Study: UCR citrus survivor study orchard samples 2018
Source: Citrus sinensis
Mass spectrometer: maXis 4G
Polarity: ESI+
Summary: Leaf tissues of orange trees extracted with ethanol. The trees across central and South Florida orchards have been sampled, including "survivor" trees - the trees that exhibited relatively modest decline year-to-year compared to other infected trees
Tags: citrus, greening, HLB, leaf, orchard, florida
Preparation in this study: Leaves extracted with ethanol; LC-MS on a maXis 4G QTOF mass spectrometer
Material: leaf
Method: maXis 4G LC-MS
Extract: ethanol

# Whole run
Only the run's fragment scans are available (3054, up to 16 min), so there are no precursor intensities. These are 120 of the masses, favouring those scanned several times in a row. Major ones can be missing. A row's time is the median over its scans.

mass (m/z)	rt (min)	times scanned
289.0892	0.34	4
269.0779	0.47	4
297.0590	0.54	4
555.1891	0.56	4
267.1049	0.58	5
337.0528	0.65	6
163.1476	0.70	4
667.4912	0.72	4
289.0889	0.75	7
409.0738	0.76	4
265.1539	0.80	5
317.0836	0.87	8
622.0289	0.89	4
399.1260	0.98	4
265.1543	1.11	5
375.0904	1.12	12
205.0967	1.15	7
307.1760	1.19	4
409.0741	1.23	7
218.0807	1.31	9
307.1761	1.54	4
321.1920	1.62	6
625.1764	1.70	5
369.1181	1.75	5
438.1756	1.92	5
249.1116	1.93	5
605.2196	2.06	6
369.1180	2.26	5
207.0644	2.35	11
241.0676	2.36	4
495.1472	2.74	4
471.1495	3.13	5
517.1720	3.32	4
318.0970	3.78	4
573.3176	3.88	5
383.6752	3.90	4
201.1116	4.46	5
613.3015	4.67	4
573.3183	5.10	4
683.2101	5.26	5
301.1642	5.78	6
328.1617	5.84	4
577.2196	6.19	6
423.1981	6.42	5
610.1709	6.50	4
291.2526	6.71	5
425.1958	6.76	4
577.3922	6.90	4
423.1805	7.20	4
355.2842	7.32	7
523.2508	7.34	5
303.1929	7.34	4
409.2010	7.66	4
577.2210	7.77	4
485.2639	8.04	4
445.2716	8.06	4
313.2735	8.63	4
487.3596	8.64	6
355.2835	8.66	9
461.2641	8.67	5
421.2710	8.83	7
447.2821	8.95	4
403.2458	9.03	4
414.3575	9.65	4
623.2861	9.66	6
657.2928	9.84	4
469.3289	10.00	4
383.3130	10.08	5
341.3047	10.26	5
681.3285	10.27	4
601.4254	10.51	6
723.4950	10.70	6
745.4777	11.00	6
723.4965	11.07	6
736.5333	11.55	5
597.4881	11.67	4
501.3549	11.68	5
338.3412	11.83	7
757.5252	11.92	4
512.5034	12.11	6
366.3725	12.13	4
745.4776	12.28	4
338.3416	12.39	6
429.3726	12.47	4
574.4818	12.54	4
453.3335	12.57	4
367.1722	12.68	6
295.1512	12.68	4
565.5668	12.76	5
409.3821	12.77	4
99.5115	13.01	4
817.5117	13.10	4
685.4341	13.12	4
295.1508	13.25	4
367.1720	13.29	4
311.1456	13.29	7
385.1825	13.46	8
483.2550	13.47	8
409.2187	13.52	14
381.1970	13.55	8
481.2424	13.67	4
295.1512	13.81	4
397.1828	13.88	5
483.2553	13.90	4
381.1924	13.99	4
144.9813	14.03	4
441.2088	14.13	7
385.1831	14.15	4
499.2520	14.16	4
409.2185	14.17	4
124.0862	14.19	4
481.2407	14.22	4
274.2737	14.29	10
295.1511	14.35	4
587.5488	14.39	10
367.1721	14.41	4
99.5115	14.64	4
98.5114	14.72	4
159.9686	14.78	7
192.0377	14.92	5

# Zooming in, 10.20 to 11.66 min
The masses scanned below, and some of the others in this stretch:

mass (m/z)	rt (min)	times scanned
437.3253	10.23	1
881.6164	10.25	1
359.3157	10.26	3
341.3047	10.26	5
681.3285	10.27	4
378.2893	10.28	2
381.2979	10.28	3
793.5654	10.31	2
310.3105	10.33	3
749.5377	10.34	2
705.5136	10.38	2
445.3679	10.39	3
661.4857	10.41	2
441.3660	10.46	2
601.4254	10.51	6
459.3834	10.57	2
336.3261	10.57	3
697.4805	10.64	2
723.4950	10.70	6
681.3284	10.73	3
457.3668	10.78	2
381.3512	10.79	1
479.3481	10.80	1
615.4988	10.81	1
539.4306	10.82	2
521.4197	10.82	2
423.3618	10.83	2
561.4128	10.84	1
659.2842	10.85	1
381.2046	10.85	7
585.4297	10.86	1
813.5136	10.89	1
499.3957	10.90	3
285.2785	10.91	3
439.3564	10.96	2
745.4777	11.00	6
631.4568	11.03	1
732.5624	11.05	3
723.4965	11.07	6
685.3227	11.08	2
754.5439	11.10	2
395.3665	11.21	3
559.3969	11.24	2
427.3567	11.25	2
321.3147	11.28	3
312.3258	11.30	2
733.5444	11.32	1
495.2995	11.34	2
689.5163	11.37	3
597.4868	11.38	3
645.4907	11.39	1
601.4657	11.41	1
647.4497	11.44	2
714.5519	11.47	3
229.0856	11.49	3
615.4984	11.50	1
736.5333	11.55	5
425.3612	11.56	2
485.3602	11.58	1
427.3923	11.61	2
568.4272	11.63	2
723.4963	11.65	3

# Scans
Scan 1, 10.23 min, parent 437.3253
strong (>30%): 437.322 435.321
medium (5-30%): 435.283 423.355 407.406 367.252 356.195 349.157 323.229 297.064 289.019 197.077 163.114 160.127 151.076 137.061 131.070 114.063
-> By mass alone: 131.070 C6H11O3+. No confident formula. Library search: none.

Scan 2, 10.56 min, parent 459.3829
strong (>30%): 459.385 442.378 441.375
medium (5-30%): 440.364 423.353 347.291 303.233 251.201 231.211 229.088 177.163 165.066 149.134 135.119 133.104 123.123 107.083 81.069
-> Ion formula C30H51O3+; adduct and structure open.

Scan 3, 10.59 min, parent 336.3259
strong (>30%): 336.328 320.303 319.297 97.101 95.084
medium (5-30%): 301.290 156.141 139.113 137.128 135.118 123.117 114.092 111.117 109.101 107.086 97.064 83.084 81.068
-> By mass alone: 123.117 C9H15+, 111.117 C8H15+, 109.101 C8H13+, 97.101 C7H13+, 97.064 C6H9O+. No confident formula. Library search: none.

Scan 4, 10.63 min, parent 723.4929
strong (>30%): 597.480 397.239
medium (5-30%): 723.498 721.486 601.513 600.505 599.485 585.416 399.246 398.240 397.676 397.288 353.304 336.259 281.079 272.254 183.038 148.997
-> Tentative composition C41H72O8P+. This scan alone may not settle the call.

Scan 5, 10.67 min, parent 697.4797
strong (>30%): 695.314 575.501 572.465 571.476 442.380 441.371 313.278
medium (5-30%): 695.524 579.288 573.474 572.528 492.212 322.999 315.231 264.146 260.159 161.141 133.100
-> Tentative composition C39H70O8P+.

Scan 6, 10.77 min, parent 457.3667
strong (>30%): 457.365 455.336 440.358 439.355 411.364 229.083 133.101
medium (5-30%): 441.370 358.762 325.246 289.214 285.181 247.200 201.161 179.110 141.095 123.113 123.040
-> Mass differences fit H2O to 439.355. Fragment formulas: 439.355 C30H47O2+, 289.214 C19H29O2+, 133.101 C10H13+. Ion formula C30H49O3+; adduct and structure open. Some main peaks are unassigned, so the spectrum may be mixed.

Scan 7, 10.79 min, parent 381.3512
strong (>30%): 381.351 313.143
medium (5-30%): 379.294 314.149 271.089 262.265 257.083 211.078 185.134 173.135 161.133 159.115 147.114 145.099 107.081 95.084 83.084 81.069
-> Tentative composition C28H45+. This scan alone may not settle the call. Some main peaks are unassigned, so the spectrum may be mixed.

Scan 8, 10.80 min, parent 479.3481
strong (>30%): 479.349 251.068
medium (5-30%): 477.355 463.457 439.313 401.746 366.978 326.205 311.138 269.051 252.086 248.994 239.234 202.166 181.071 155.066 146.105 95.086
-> Ion formula C30H48NaO3+; adduct and structure open. This ion alone may not settle the call.

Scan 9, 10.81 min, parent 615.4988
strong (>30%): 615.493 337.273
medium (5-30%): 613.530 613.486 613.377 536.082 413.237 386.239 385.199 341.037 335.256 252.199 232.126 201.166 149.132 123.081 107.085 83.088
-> Tentative composition C39H67O5+. This scan alone may not settle the call.

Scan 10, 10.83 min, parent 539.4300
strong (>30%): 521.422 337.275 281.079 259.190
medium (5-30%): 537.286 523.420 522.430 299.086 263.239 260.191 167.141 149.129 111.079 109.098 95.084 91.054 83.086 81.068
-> Tentative composition C32H59O6+. This scan alone may not settle the call.

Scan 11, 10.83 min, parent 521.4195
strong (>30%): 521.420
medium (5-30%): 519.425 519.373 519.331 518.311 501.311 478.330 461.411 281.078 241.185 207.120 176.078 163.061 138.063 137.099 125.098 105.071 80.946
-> Tentative composition C32H57O5+. This scan alone may not settle the call. Some main peaks are unassigned, so the spectrum may be mixed.

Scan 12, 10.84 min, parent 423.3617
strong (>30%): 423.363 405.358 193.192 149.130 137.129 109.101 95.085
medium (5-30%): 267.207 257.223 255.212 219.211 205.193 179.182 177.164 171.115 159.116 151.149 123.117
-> Ion formula C30H47O+; adduct and structure open.

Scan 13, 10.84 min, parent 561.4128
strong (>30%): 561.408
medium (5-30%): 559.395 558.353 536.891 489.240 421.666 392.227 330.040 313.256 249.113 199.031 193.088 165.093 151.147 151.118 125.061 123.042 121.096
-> Ion formula C32H58NaO6+; adduct and structure open. This ion alone may not settle the call.

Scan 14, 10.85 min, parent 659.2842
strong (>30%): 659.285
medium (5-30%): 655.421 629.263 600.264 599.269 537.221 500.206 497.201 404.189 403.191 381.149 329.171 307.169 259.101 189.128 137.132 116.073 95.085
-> By mass alone: 137.132 C10H17+, 95.085 C7H11+. No confident formula. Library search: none.

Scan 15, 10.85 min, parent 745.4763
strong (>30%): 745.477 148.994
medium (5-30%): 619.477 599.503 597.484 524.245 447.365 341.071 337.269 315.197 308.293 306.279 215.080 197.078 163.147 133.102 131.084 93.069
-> Tentative composition C41H71NaO8P+. This ion alone may not settle the call.

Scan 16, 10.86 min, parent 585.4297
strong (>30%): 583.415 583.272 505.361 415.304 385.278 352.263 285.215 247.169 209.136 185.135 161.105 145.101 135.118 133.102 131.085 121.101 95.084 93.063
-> Tentative composition C40H57O3+. Some main peaks are unassigned, so the spectrum may be mixed.

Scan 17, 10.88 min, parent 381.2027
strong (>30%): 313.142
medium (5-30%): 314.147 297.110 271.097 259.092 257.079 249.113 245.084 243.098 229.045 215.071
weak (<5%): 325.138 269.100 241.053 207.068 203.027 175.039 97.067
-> Tentative composition C22H30NaO4+. This scan alone may not settle the call.

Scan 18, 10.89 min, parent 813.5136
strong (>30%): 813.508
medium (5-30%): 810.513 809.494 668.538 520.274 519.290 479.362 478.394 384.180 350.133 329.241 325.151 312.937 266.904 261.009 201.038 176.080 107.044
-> Tentative composition C45H74NaO11+. This scan alone may not settle the call.

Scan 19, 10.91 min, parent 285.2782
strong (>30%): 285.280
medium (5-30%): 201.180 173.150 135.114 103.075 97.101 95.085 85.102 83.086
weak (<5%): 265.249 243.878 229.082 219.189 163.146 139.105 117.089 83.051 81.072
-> By mass alone: 103.075 C5H11O2+, 97.101 C7H13+, 83.086 C6H11+. No confident formula. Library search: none.

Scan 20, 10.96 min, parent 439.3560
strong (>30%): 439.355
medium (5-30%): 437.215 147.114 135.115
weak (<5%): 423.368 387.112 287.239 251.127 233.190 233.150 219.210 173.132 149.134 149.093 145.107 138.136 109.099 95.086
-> Tentative composition C30H47O2+.

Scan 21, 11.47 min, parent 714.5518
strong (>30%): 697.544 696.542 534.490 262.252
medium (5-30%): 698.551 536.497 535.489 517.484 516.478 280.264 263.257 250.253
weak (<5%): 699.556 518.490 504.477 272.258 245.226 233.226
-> Tentative composition C40H76NO9+. This ion alone may not settle the call.

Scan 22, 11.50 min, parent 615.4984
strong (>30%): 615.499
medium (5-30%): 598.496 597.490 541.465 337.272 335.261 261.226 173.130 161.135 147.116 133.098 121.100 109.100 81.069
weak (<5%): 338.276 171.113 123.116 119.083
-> Ion formula C39H67O5+; adduct and structure open. This scan alone may not settle the call.

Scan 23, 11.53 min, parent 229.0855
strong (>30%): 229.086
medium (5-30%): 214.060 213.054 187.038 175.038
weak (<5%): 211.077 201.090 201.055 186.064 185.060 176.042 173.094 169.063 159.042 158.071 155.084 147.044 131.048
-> Mass differences fit C2H4 to 201.055, C3H6 to 187.038, C2H4O2 to 169.063, C2H2O3 to 155.084. Tentative composition C14H13O3+. May be an in-source fragment.

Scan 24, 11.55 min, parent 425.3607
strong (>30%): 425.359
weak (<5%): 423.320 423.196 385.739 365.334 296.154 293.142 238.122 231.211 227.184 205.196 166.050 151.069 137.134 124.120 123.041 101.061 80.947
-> Tentative composition C26H49O4+. This scan alone may not settle the call.

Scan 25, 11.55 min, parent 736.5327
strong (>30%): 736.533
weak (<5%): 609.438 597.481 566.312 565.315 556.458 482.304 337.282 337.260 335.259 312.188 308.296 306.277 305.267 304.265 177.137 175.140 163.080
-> Tentative composition C40H75NNaO9+. This scan alone may not settle the call.

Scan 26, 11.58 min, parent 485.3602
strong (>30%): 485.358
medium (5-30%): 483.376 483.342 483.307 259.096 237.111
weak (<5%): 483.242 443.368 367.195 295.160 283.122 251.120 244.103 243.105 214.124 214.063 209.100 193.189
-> Tentative composition C29H50NaO4+. This ion alone may not settle the call.

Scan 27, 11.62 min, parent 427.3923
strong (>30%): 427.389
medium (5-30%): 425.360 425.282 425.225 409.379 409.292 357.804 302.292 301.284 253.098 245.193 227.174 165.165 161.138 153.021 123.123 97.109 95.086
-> Tentative composition C30H51O+.

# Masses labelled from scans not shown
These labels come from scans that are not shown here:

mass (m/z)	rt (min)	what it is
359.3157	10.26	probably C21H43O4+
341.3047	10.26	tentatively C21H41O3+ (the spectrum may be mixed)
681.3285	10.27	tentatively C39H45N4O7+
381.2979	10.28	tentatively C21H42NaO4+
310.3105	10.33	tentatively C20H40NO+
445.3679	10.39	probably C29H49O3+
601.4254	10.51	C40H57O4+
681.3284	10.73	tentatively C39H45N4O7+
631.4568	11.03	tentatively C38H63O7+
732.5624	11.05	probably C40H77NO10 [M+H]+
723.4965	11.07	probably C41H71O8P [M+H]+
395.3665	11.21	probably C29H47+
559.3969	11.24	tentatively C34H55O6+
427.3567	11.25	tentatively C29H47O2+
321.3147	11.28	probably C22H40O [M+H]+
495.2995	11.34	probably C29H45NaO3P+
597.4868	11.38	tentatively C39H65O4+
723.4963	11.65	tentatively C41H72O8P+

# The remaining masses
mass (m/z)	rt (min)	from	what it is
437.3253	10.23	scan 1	no label
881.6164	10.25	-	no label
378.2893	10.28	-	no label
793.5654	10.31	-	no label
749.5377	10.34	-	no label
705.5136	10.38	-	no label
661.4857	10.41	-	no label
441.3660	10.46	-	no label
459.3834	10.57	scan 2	probably C30H51O3+
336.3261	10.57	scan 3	no label
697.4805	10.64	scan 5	tentatively C39H70O8P+
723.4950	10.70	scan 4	tentatively C41H72O8P+
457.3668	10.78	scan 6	probably C30H49O3+ (the spectrum may be mixed)
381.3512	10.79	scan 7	tentatively C28H45+ (the spectrum may be mixed)
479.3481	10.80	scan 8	probably C30H48NaO3+
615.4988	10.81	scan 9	tentatively C39H67O5+
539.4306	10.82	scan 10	tentatively C32H59O6+
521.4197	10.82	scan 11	tentatively C32H57O5+ (the spectrum may be mixed)
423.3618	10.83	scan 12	probably C30H47O+
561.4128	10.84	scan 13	probably C32H58NaO6+
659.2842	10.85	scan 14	no label
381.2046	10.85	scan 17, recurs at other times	tentatively C22H30NaO4+ (perhaps background, or a peak's tail)
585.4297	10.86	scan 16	tentatively C40H57O3+ (the spectrum may be mixed)
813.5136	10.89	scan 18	tentatively C45H74NaO11+
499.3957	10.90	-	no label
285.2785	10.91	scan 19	no label
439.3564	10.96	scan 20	tentatively C30H47O2+
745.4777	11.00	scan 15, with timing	probably [M+Na]+ of the molecule that gives 723.4965 (C41H71O8P)
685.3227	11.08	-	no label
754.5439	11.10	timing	probably [M+Na]+ of the molecule that gives 732.5624 (C40H77NO10)
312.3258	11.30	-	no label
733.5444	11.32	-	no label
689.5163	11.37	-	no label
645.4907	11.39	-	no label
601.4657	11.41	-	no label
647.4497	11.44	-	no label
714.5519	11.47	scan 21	tentatively C40H76NO9+
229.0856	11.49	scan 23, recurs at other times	tentatively C14H13O3+ (perhaps background, or a peak's tail)
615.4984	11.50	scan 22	probably C39H67O5+
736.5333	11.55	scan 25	tentatively C40H75NNaO9+
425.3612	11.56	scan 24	tentatively C26H49O4+
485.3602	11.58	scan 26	tentatively C29H50NaO4+
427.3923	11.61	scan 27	tentatively C30H51O+
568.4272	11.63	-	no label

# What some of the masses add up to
- At 11.05 min, 2 masses probably come from one molecule, C40H77NO10: 732.5624 [M+H]+ and 754.5439 [M+Na]+.
- At 11.07 min, 2 masses probably come from one molecule, C41H71O8P: 723.4965 [M+H]+ and 745.4777 [M+Na]+.